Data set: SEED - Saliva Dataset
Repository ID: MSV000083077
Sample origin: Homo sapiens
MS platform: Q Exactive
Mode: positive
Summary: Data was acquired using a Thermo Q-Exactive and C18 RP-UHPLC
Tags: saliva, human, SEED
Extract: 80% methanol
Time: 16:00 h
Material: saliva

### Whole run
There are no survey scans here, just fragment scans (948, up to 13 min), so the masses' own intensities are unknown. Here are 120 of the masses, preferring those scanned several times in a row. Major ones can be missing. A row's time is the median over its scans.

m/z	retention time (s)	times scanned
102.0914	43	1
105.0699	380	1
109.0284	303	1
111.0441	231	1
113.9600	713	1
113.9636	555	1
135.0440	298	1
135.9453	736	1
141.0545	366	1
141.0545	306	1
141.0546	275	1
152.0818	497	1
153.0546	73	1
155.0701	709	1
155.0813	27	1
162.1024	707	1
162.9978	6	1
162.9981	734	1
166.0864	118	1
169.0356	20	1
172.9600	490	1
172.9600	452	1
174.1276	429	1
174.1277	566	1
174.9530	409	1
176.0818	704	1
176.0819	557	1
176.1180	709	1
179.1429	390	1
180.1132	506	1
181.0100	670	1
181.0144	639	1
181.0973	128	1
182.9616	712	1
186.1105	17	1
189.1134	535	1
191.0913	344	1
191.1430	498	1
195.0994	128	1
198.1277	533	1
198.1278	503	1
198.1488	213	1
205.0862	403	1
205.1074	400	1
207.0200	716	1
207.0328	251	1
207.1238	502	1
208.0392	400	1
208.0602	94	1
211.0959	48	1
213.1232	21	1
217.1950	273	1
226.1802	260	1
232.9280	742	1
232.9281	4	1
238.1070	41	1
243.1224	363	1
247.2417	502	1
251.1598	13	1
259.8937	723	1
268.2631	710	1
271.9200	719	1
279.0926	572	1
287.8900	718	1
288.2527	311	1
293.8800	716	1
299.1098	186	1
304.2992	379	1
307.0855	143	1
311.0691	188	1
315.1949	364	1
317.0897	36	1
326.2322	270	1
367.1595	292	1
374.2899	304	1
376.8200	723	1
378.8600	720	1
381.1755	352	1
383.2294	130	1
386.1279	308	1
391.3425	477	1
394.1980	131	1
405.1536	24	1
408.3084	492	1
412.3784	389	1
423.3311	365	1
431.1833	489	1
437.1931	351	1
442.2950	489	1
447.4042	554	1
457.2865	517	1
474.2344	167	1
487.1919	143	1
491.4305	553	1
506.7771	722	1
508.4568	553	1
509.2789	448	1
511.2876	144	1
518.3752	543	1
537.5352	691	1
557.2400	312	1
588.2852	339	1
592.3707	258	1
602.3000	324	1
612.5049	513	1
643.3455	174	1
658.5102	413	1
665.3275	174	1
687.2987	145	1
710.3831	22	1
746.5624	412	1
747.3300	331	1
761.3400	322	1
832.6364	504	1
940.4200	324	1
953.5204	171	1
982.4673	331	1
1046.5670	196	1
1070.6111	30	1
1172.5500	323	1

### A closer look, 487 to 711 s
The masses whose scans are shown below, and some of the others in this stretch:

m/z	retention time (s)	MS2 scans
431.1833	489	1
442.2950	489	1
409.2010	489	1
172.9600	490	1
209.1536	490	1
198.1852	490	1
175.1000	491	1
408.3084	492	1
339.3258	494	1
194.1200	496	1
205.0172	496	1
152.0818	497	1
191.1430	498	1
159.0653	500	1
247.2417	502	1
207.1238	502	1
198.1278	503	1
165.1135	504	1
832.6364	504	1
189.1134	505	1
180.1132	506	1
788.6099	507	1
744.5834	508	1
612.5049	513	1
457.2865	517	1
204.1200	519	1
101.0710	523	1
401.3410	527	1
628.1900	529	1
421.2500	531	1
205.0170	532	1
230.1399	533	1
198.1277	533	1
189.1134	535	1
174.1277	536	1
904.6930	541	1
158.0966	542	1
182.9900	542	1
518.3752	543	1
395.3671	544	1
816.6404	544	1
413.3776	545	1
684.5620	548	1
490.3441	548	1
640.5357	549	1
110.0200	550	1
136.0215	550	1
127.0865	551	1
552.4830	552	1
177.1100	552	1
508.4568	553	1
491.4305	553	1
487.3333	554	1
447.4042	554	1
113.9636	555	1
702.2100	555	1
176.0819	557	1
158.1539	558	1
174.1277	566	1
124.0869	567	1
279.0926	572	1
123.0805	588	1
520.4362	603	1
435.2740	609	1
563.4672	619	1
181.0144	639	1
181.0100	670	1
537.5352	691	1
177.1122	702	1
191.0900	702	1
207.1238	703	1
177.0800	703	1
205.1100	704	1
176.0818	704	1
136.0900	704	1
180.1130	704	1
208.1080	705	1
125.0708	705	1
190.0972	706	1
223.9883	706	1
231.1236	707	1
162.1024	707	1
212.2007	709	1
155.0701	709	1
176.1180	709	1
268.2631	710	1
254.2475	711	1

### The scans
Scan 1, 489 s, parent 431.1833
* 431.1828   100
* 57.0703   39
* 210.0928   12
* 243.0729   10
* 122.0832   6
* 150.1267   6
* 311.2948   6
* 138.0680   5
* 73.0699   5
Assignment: [M+Na]+ of C18H36N2O2S3; best candidate, uncertain: S-(dibutylcarbamoyldisulfanyl) N,N-dibutylcarbamothioate, CCCCN(CCCC)C(=O)SSSC(=O)N(CCCC)CCCC. This ion alone may not settle the call. Confidence 0.60.
Peak formulas, by exact mass:
m/z 57.0703 C4H9+
m/z 122.0832 C7H10N2+•
m/z 138.0680 C8H10O2+•
m/z 210.0928 C9H17NNaOS+
m/z 431.1828 C18H36N2NaO2S3+ (precursor)

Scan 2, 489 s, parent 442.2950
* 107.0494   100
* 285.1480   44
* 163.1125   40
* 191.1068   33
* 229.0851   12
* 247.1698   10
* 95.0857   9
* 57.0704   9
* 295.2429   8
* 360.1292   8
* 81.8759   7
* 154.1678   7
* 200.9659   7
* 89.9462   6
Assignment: Likely formula C27H36O4 ([M+NH4]+, ion C27H40NO4+). Confidence 0.94. Likely class: Benzene and substituted derivatives.
Peak formulas, by exact mass:
m/z 57.0704 C4H9+
m/z 95.0857 C7H11+
m/z 107.0494 C7H7O+
m/z 163.1125 C11H15O+
m/z 191.1068 C12H15O2+
m/z 229.0851 C14H13O3+
m/z 247.1698 C16H23O2+ loss of C11H17NO2
m/z 285.1480 C18H21O3+ loss of C9H19NO
m/z 295.2429 C22H31+ loss of C5H9NO4

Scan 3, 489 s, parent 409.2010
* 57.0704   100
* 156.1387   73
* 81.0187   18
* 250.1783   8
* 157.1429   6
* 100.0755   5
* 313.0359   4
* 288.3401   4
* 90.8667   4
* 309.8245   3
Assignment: Appears at about the same time as scan 1, and together they fit one molecule, C18H36N2O2S3, as [M+Na]+ there and [M+H]+ here. [M+H]+ of C18H36N2O2S3; best candidate, uncertain: S-(dibutylcarbamoyldisulfanyl) N,N-dibutylcarbamothioate, CCCCN(CCCC)C(=O)SSSC(=O)N(CCCC)CCCC. Confidence 0.64.
Chance of each structure for C18H36N2O2S3 [M+H]+:
S-(dibutylcarbamoyldisulfanyl) N,N-dibutylcarbamothioate, CCCCN(CCCC)C(=O)SSSC(=O)N(CCCC)CCCC: 0.64
something else: 0.36
Peak formulas, by exact mass:
m/z 57.0704 C4H9+
m/z 100.0755 C5H10NO+
m/z 156.1387 C9H18NO+

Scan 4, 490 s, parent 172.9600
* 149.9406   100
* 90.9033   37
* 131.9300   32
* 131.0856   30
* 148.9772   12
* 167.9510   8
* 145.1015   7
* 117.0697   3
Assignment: Reads as inorganic or metal-containing ion. A better scan would help confirm this. Confidence 0.78.

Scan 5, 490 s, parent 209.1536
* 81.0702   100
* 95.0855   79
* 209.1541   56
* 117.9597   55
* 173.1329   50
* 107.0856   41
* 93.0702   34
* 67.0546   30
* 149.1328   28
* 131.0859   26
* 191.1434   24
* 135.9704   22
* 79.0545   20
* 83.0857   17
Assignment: The ion is C13H21O2+. Confidence 1.00.
Peak formulas, by exact mass:
m/z 67.0546 C5H7+ loss of C8H14O2
m/z 79.0545 C6H7+ loss of C7H14O2
m/z 81.0702 C6H9+ loss of C7H12O2
m/z 83.0857 C6H11+ loss of C7H10O2
m/z 93.0702 C7H9+ loss of C6H12O2
m/z 95.0855 C7H11+ loss of C6H10O2
m/z 107.0856 C8H11+ loss of C5H10O2
m/z 131.0859 C10H11+
m/z 149.1328 C11H17+ loss of C2H4O2
m/z 173.1329 C13H17+ loss of 2 H2O
m/z 191.1434 C13H19O+ loss of H2O
m/z 209.1541 C13H21O2+ (precursor)

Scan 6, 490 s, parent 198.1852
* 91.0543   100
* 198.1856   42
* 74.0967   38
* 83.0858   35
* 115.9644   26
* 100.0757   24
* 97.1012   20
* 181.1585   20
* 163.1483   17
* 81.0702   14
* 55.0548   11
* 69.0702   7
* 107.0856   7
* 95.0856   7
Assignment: The ion is C12H24NO+. Confidence 0.99.
Peak formulas, by exact mass:
m/z 55.0548 C4H7+ loss of C8H17NO
m/z 69.0702 C5H9+ loss of C7H15NO
m/z 74.0967 C4H12N+ loss of C8H12O
m/z 81.0702 C6H9+ loss of C6H15NO
m/z 83.0858 C6H11+ loss of C6H13NO
m/z 91.0543 C7H7+
m/z 95.0856 C7H11+ loss of C5H13NO
m/z 97.1012 C7H13+ loss of C5H11NO
m/z 100.0757 C5H10NO+ loss of C7H14
m/z 107.0856 C8H11+
m/z 163.1483 C12H19+ loss of H2O + NH3
m/z 181.1585 C12H21O+ loss of NH3
m/z 198.1856 C12H24NO+ (precursor)

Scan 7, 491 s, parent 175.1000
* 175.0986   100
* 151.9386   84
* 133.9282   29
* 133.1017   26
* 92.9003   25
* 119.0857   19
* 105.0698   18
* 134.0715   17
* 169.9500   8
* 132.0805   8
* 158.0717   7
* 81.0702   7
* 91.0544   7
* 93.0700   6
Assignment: Fragments with one fitting formula: 158.0717 C9H8N3+, 134.0715 C7H8N3+, 133.1017 C10H13+, 132.0805 C9H10N+, 119.0857 C9H11+, 105.0698 C8H9+, 81.0702 C6H9+.

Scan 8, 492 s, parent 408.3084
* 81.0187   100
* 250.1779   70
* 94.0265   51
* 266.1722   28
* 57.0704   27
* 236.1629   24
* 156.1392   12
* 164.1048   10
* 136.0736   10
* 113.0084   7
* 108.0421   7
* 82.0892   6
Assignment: Fragments with one fitting formula: 57.0704 C4H9+. Candidate ion formulas, none certain: C22H43NNaO4+ 0.09.

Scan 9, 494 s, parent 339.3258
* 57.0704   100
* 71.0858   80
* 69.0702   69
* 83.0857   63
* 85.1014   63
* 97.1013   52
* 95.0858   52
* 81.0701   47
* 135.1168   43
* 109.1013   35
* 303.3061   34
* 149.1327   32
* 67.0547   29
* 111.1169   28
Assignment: Likely formula C22H44O3 ([M+H-H2O]+, ion C22H43O2+). Confidence 0.83.
Peak formulas, by exact mass:
m/z 57.0704 C4H9+
m/z 67.0547 C5H7+
m/z 69.0702 C5H9+
m/z 71.0858 C5H11+
m/z 81.0701 C6H9+
m/z 83.0857 C6H11+
m/z 85.1014 C6H13+
m/z 95.0858 C7H11+
m/z 97.1013 C7H13+
m/z 109.1013 C8H13+
m/z 111.1169 C8H15+
m/z 135.1168 C10H15+
m/z 149.1327 C11H17+

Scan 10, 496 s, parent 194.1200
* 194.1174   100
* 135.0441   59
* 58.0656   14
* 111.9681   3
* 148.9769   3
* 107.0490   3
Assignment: Likely formula C11H15NO2 ([M+H]+, ion C11H16NO2+). Confidence 0.87.
Chance of each structure for C11H15NO2 [M+H]+:
Butyl 4-aminobenzoate, CCCCOC(=O)c1ccc(N)cc1: 0.36
pentyl pyridine-4-carboxylate, CCCCCOC(=O)c1ccncc1: 0.04
something else: 0.60
Peak formulas, by exact mass:
m/z 58.0656 C3H8N+ loss of C8H8O2
m/z 107.0490 C7H7O+ loss of C4H9NO
m/z 135.0441 C8H7O2+ loss of C3H9N
m/z 194.1174 C11H16NO2+ (precursor)

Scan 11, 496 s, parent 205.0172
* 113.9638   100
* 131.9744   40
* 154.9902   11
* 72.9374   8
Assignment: Reads as inorganic or metal-containing ion. Confidence 0.80.

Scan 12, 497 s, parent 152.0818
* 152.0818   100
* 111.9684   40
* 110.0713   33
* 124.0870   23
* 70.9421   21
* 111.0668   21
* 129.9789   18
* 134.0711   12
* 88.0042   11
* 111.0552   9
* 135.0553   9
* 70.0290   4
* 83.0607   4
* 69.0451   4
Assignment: Tentative composition C7H10N3O+. A better scan would help confirm this.

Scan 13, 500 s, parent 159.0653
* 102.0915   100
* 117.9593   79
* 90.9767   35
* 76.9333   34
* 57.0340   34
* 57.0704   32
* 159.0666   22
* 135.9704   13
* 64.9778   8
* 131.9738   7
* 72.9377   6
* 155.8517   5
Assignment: Tentative composition C7H11O4+. This spectrum alone may not be enough to confirm it.

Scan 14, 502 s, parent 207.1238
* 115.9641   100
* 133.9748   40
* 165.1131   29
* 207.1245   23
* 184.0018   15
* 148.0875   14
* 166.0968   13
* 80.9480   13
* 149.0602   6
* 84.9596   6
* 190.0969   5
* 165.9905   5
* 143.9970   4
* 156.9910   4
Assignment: The ion is C10H15N4O+. A better scan would help confirm this. Some main peaks are unassigned, so the spectrum may be mixed.

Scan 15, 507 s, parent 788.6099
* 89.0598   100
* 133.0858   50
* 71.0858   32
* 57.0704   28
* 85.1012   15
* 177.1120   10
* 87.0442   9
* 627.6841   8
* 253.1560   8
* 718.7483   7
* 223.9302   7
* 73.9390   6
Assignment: Likely formula C40H82O13 ([M+NH4]+, ion C40H86NO13+). Confidence 0.97. Likely class: Organooxygen compounds.
Chance of each structure for C40H82O13 [M+NH4]+:
CCCCCCCCCCCCCCCCOCCOCCOCCOCCOCCOCCOCCOCCOCCOCCOCCOCCO: 0.48
CCCCCCCCCCCCC(CC)COCCOCCOCCOCCOCCOCCOCCOCCOCCOCCOCCOCCO: 0.03
something else: 0.49
Peak formulas, by exact mass:
m/z 57.0704 C4H9+
m/z 71.0858 C5H11+
m/z 85.1012 C6H13+
m/z 87.0442 C4H7O2+
m/z 89.0598 C4H9O2+
m/z 133.0858 C6H13O3+
m/z 177.1120 C8H17O4+

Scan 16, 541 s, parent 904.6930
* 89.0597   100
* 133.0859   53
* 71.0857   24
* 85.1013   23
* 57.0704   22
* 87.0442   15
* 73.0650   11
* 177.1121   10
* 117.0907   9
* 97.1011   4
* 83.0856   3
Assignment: Likely formula C46H94O15 ([M+NH4]+, ion C46H98NO15+). Confidence 0.93. Likely class: Organooxygen compounds.
Chance of each structure for C46H94O15 [M+NH4]+:
CCCCCCCCCCCCCCCCCCOCCOCCOCCOCCOCCOCCOCCOCCOCCOCCOCCOCCOCCOCCO: 0.49
something else: 0.51
Peak formulas, by exact mass:
m/z 57.0704 C4H9+
m/z 71.0857 C5H11+
m/z 73.0650 C4H9O+
m/z 85.1013 C6H13+
m/z 87.0442 C4H7O2+
m/z 89.0597 C4H9O2+
m/z 97.1011 C7H13+
m/z 117.0907 C6H13O2+
m/z 133.0859 C6H13O3+
m/z 177.1121 C8H17O4+

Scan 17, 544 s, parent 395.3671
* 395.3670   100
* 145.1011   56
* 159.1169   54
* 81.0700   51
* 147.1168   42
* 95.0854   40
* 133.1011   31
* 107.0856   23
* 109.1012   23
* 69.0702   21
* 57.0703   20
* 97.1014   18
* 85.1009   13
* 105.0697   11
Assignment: The ion is C29H47+. Confidence 0.99. Likely class: Steroids and steroid derivatives.
Peak formulas, by exact mass:
m/z 57.0703 C4H9+
m/z 69.0702 C5H9+
m/z 81.0700 C6H9+
m/z 85.1009 C6H13+
m/z 95.0854 C7H11+
m/z 97.1014 C7H13+
m/z 105.0697 C8H9+
m/z 107.0856 C8H11+
m/z 109.1012 C8H13+
m/z 133.1011 C10H13+
m/z 145.1011 C11H13+
m/z 147.1168 C11H15+
m/z 159.1169 C12H15+
m/z 395.3670 C29H47+ (precursor)

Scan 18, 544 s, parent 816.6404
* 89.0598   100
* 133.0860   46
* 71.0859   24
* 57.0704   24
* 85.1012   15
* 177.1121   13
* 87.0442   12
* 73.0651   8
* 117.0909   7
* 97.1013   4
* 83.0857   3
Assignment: Likely formula C42H86O13 ([M+NH4]+, ion C42H90NO13+). Confidence 0.98. Likely class: Organooxygen compounds.
Chance of each structure for C42H86O13 [M+NH4]+:
CCCCCCCCCCCCCCCCCCOCCOCCOCCOCCOCCOCCOCCOCCOCCOCCOCCOCCO: 0.49
something else: 0.51
Peak formulas, by exact mass:
m/z 57.0704 C4H9+
m/z 71.0859 C5H11+
m/z 73.0651 C4H9O+
m/z 85.1012 C6H13+
m/z 87.0442 C4H7O2+
m/z 89.0598 C4H9O2+
m/z 117.0909 C6H13O2+
m/z 133.0860 C6H13O3+
m/z 177.1121 C8H17O4+

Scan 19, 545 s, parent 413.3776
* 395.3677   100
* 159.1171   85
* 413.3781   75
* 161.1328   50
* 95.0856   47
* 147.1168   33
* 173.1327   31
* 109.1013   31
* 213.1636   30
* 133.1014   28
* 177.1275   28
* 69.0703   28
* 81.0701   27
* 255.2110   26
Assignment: The ion is C29H49O+. Confidence 1.00. Likely class: Steroids and steroid derivatives.
Peak formulas, by exact mass:
m/z 69.0703 C5H9+
m/z 81.0701 C6H9+
m/z 95.0856 C7H11+
m/z 109.1013 C8H13+
m/z 133.1014 C10H13+
m/z 147.1168 C11H15+
m/z 159.1171 C12H15+
m/z 161.1328 C12H17+
m/z 173.1327 C13H17+
m/z 177.1275 C12H17O+
m/z 213.1636 C16H21+
m/z 255.2110 C19H27+ loss of C10H22O
m/z 395.3677 C29H47+ loss of H2O
m/z 413.3781 C29H49O+ (precursor)

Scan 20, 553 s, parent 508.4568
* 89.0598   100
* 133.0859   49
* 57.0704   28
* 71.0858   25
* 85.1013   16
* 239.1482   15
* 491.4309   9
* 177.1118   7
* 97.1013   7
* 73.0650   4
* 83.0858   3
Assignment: Likely formula C28H58O6 ([M+NH4]+, ion C28H62NO6+). Confidence 0.93.
Chance of each structure for C28H58O6 [M+NH4]+:
2-[2-[2-[2-(2-octadecoxyethoxy)ethoxy]ethoxy]ethoxy]ethanol, CCCCCCCCCCCCCCCCCCOCCOCCOCCOCCOCCO: 0.49
something else: 0.51
Peak formulas, by exact mass:
m/z 57.0704 C4H9+
m/z 71.0858 C5H11+
m/z 85.1013 C6H13+
m/z 97.1013 C7H13+
m/z 239.1482 C10H23O6+
m/z 491.4309 C28H59O6+ loss of NH3

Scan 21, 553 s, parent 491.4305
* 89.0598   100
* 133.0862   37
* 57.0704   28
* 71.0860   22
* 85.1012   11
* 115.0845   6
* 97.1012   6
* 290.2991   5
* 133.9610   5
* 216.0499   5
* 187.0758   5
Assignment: Elutes with scan 20, and together they fit one molecule, C28H58O6, as [M+NH4]+ there and [M+H]+ here. The ion is then C28H59O6+.
Peak formulas, by exact mass:
m/z 57.0704 C4H9+
m/z 71.0860 C5H11+
m/z 85.1012 C6H13+
m/z 97.1012 C7H13+

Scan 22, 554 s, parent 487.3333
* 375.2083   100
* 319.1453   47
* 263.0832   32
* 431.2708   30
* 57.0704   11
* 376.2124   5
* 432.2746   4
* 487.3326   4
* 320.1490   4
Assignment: Likely formula C30H47O3P ([M+H]+, ion C30H48O3P+). Confidence 0.97. Likely class: Benzene and substituted derivatives.
Chance of each structure for C30H47O3P [M+H]+:
CCP(=O)(Oc1ccc(C(C)(C)C)cc1C(C)(C)C)Oc1ccc(C(C)(C)C)cc1C(C)(C)C (in silico): 0.08
bis(2,4-ditert-butyl-6-methylphenyl) hydrogen phosphite, Cc1cc(C(C)(C)C)cc(C(C)(C)C)c1OP(O)Oc1c(C)cc(C(C)(C)C)cc1C(C)(C)C: 0.06
bis(2,4-ditert-butylphenyl) ethyl phosphite, CCOP(Oc1ccc(C(C)(C)C)cc1C(C)(C)C)Oc1ccc(C(C)(C)C)cc1C(C)(C)C: 0.04
bis(2,6-ditert-butyl-4-methylphenyl) hydrogen phosphite, Cc1cc(C(C)(C)C)c(OP(O)Oc2c(C(C)(C)C)cc(C)cc2C(C)(C)C)c(C(C)(C)C)c1: 0.04
something else: 0.78
Peak formulas, by exact mass:
m/z 57.0704 C4H9+
m/z 263.0832 C14H16O3P+
m/z 319.1453 C18H24O3P+ loss of C12H24
m/z 375.2083 C22H32O3P+ loss of C8H16
m/z 431.2708 C26H40O3P+ loss of C4H8
m/z 487.3326 C30H48O3P+ (precursor)

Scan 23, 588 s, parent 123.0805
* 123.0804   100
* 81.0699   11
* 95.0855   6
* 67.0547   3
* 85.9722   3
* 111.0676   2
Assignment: Likely formula C8H10O ([M+H]+, ion C8H11O+). Confidence 0.97.
Chance of each structure for C8H10O [M+H]+:
4-Ethylphenol, CCc1ccc(O)cc1: 0.10
2-Phenylethanol, OCCc1ccccc1: 0.04
2-Methylbenzyl alcohol, Cc1ccccc1CO: 0.03
2,6-Xylenol, Cc1cccc(C)c1O: 0.03
something else: 0.80
Peak formulas, by exact mass:
m/z 67.0547 C5H7+ loss of C3H4O
m/z 81.0699 C6H9+ loss of C2H2O
m/z 95.0855 C7H11+ loss of CO
m/z 123.0804 C8H11O+ (precursor)

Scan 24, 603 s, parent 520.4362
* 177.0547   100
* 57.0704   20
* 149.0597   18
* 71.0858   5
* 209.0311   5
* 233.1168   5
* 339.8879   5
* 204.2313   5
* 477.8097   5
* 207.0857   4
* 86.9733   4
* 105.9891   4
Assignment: Likely formula C32H54O4 ([M+NH4]+, ion C32H58NO4+). Confidence 0.98.
Peak formulas, by exact mass:
m/z 57.0704 C4H9+
m/z 71.0858 C5H11+
m/z 149.0597 C9H9O2+
m/z 177.0547 C10H9O3+
m/z 233.1168 C14H17O3+

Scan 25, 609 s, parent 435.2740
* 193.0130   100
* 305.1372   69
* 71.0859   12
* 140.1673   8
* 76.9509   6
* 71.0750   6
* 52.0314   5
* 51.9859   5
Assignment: Likely formula C25H38O6 ([M+H]+, ion C25H39O6+). Confidence 0.96. Likely class: Benzene and substituted derivatives.
Chance of each structure for C25H38O6 [M+H]+:
2,5-bis(2-ethylhexoxycarbonyl)benzoic acid, CCCCC(CC)COC(=O)c1ccc(C(=O)OCC(CC)CCCC)c(C(=O)O)c1: 0.10
2,4-Di-(2-ethylhexyl) trimellitate, CCCCC(CC)COC(=O)c1ccc(C(=O)O)c(C(=O)OCC(CC)CCCC)c1: 0.06
3,4-bis(2-ethylhexoxycarbonyl)benzoic acid, CCCCC(CC)COC(=O)c1ccc(C(=O)O)cc1C(=O)OCC(CC)CCCC: 0.06
2,5-bis(octoxycarbonyl)benzoic acid, CCCCCCCCOC(=O)c1ccc(C(=O)OCCCCCCCC)c(C(=O)O)c1: 0.04
something else: 0.74
Peak formulas, by exact mass:
m/z 71.0859 C5H11+
m/z 193.0130 C9H5O5+

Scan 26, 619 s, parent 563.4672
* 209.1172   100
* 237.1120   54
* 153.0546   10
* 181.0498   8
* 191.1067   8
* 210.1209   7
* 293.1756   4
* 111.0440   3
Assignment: The ion is C35H63O5+. Confidence 0.98.
Peak formulas, by exact mass:
m/z 153.0546 C8H9O3+
m/z 181.0498 C9H9O4+
m/z 191.1067 C12H15O2+
m/z 209.1172 C12H17O3+
m/z 237.1120 C13H17O4+

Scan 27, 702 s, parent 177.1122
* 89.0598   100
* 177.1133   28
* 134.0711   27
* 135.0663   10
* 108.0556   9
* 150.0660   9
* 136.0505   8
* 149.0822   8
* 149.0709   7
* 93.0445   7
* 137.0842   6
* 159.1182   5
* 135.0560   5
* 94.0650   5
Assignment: The ion is C8H17O4+. Confidence 0.97.
Peak formulas, by exact mass:
m/z 89.0598 C4H9O2+ loss of C4H8O2
m/z 177.1133 C8H17O4+ (precursor)

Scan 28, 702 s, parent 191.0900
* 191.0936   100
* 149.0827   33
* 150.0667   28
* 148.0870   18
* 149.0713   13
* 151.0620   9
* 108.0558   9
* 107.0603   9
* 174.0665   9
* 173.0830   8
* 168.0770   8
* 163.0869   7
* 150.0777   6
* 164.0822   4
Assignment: The ion is C9H11N4O+. Confidence 0.91.
Peak formulas, by exact mass:
m/z 107.0603 C6H7N2+ loss of C3H4N2O
m/z 108.0558 C5H6N3+ loss of C4H5NO
m/z 148.0870 C8H10N3+ loss of HNCO
m/z 149.0713 C8H9N2O+ loss of CH2N2
m/z 149.0827 C7H9N4+ loss of C2H2O
m/z 150.0667 C7H8N3O+ loss of C2H3N
m/z 151.0620 C6H7N4O+ loss of C3H4
m/z 164.0822 C8H10N3O+ loss of HCN
m/z 173.0830 C9H9N4+ loss of H2O
m/z 174.0665 C9H8N3O+ loss of NH3
m/z 191.0936 C9H11N4O+ (precursor)

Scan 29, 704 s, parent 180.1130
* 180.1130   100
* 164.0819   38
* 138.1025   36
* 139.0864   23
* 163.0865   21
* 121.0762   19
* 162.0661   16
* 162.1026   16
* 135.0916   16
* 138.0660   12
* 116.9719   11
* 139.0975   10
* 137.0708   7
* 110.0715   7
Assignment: The ion is C9H14N3O+. Confidence 0.99.
Peak formulas, by exact mass:
m/z 110.0715 C5H8N3+ loss of C4H6O
m/z 121.0762 C7H9N2+ loss of C2H5NO
m/z 135.0916 C8H11N2+ loss of CH3NO
m/z 137.0708 C7H9N2O+ loss of C2H5N
m/z 138.0660 C6H8N3O+ loss of C3H6
m/z 138.1025 C7H12N3+ loss of C2H2O
m/z 139.0864 C7H11N2O+ loss of C2H3N
m/z 162.1026 C9H12N3+ loss of H2O
m/z 163.0865 C9H11N2O+ loss of NH3
m/z 164.0819 C8H10N3O+ loss of CH4
m/z 180.1130 C9H14N3O+ (precursor)

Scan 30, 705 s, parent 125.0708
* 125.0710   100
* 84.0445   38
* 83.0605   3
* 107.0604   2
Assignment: The ion is C6H9N2O+. Confidence 1.00.
Peak formulas, by exact mass:
m/z 83.0605 C4H7N2+ loss of C2H2O
m/z 84.0445 C4H6NO+ loss of C2H3N
m/z 107.0604 C6H7N2+ loss of H2O
m/z 125.0710 C6H9N2O+ (precursor)

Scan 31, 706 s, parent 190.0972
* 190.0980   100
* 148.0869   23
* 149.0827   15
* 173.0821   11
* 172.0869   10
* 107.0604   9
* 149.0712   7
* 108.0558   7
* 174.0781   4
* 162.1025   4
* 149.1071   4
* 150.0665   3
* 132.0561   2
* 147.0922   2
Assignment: The ion is C10H12N3O+. Confidence 1.00.
Peak formulas, by exact mass:
m/z 107.0604 C6H7N2+ loss of C4H5NO
m/z 108.0558 C5H6N3+ loss of C5H6O
m/z 132.0561 C7H6N3+ loss of C3H6O
m/z 147.0922 C9H11N2+ loss of HNCO
m/z 148.0869 C8H10N3+ loss of C2H2O
m/z 149.0712 C8H9N2O+ loss of C2H3N
m/z 149.0827 C9H11NO+•
m/z 150.0665 C7H8N3O+ loss of C3H4
m/z 162.1025 C9H12N3+ loss of CO
m/z 172.0869 C10H10N3+ loss of H2O
m/z 174.0781 C10H10N2O+•
m/z 190.0980 C10H12N3O+ (precursor)

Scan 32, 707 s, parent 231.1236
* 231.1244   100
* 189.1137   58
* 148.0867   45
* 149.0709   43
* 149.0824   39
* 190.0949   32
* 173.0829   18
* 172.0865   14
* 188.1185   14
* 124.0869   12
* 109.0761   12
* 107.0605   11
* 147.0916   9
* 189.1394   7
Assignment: The ion is C12H15N4O+. Confidence 0.99.
Peak formulas, by exact mass:
m/z 107.0605 C6H7N2+ loss of C6H8N2O
m/z 109.0761 C6H9N2+ loss of C6H6N2O
m/z 124.0869 C6H10N3+ loss of C6H5NO
m/z 147.0916 C9H11N2+ loss of C3H4N2O
m/z 148.0867 C8H10N3+ loss of C4H5NO
m/z 149.0709 C8H9N2O+ loss of C4H6N2
m/z 149.0824 C7H9N4+ loss of C5H6O
m/z 172.0865 C10H10N3+ loss of C2H5NO
m/z 173.0829 C9H9N4+ loss of C3H6O
m/z 188.1185 C11H14N3+ loss of HNCO
m/z 189.1137 C10H13N4+ loss of C2H2O
m/z 231.1244 C12H15N4O+ (precursor)

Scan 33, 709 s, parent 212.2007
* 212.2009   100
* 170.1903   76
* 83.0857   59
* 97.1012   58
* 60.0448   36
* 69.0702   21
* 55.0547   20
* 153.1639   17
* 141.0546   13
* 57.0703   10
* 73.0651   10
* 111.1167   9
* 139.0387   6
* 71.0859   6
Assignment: The ion is C13H26NO+. Confidence 1.00.
Peak formulas, by exact mass:
m/z 55.0547 C4H7+ loss of C9H19NO
m/z 57.0703 C4H9+ loss of C9H17NO
m/z 60.0448 C2H6NO+ loss of C11H20
m/z 69.0702 C5H9+ loss of C8H17NO
m/z 71.0859 C5H11+ loss of C8H15NO
m/z 73.0651 C4H9O+ loss of C9H17N
m/z 83.0857 C6H11+ loss of C7H15NO
m/z 97.1012 C7H13+ loss of C6H13NO
m/z 111.1167 C8H15+ loss of C5H11NO
m/z 153.1639 C11H21+ loss of C2H5NO
m/z 170.1903 C11H24N+ loss of C2H2O
m/z 212.2009 C13H26NO+ (precursor)

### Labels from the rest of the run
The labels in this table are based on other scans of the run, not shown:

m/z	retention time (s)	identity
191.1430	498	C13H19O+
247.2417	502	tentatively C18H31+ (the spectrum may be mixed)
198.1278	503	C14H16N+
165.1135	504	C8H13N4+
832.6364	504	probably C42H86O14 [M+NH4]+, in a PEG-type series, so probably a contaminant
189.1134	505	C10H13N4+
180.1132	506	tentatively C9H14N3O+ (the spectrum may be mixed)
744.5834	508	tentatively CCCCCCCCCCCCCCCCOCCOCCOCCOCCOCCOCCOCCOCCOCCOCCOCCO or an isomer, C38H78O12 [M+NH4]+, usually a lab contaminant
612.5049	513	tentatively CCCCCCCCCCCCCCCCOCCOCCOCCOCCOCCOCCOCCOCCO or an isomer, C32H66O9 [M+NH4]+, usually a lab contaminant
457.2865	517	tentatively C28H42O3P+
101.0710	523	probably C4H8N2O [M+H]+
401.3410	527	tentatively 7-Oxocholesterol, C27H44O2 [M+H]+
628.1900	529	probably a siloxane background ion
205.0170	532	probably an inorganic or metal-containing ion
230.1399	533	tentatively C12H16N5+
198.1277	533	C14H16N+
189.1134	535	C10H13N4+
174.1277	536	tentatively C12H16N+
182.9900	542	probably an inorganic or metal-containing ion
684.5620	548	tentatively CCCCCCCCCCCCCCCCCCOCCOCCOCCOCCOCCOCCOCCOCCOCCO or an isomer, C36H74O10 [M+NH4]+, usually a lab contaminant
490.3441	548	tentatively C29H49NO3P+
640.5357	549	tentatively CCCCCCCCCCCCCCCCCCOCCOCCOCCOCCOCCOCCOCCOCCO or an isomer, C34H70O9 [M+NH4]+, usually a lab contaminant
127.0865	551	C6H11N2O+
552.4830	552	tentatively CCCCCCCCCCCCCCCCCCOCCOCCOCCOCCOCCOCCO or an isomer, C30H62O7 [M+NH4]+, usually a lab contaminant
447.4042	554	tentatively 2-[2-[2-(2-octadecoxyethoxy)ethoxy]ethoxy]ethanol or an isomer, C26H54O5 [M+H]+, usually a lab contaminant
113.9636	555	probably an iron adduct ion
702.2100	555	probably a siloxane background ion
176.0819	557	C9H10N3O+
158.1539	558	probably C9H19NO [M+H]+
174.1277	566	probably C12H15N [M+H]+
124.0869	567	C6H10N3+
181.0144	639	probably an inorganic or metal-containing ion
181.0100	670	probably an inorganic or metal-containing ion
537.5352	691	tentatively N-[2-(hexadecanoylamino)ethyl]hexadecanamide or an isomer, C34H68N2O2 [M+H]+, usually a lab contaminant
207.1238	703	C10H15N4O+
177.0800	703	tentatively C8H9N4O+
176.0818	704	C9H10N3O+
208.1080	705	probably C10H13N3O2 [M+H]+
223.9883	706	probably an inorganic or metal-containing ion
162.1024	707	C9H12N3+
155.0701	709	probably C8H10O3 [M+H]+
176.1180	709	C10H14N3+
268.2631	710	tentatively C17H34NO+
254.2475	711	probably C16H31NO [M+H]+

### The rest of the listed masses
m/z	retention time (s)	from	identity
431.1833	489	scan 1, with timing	probably [M+Na]+ of the molecule that gives 409.2010 (C18H36N2O2S3), usually a lab contaminant
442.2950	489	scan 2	probably C27H36O4 [M+NH4]+
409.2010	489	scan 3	tentatively S-(dibutylcarbamoyldisulfanyl) N,N-dibutylcarbamothioate, C18H36N2O2S3 [M+H]+, usually a lab contaminant
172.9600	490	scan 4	probably an inorganic or metal-containing ion
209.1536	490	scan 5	C13H21O2+
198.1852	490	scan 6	C12H24NO+
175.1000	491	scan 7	unassigned
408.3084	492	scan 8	unassigned
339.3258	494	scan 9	probably C22H44O3 [M+H-H2O]+
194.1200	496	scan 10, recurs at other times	probably C11H15NO2 [M+H]+ (perhaps background, or a peak's tail)
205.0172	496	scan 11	probably an inorganic or metal-containing ion
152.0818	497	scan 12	tentatively C7H10N3O+
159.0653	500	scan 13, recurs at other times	tentatively C7H11O4+ (perhaps background, or a peak's tail)
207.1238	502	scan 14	probably C10H15N4O+ (the spectrum may be mixed)
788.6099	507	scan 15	probably C40H82O13 [M+NH4]+, in a PEG-type series, so probably a contaminant
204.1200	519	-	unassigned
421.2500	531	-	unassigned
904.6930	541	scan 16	probably C46H94O15 [M+NH4]+, in a PEG-type series, so probably a contaminant
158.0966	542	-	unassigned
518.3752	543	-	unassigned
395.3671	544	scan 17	C29H47+
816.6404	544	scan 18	probably C42H86O13 [M+NH4]+, in a PEG-type series, so probably a contaminant
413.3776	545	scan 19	C29H49O+
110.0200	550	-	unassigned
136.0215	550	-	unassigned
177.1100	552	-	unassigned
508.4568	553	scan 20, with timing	probably [M+NH4]+ of the molecule that gives 491.4305 (C28H58O6)
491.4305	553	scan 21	probably C28H58O6 [M+H]+
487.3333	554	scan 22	probably C30H47O3P [M+H]+
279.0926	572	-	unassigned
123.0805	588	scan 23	probably C8H10O [M+H]+
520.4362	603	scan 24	probably C32H54O4 [M+NH4]+
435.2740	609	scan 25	probably C25H38O6 [M+H]+
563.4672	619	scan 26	C35H63O5+
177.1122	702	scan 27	C8H17O4+
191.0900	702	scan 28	C9H11N4O+
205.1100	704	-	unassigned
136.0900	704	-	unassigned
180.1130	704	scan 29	C9H14N3O+
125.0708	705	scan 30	C6H9N2O+
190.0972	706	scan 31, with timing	probably [M+H-H2O]+ of the molecule that gives 208.1080 (C10H13N3O2)
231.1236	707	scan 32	C12H15N4O+
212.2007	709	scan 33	C13H26NO+

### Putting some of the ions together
- At 489 s, 2 masses probably come from one molecule, tentatively S-(dibutylcarbamoyldisulfanyl) N,N-dibutylcarbamothioate (C18H36N2O2S3), usually a lab contaminant: 409.2010 [M+H]+ and 431.1833 [M+Na]+.
- At 553 s, 2 masses probably come from one molecule, C28H58O6: 491.4305 [M+H]+ and 508.4568 [M+NH4]+.
- At 705 s, 2 masses probably come from one molecule, C10H13N3O2: 208.1080 [M+H]+ and 190.0972 [M+H-H2O]+.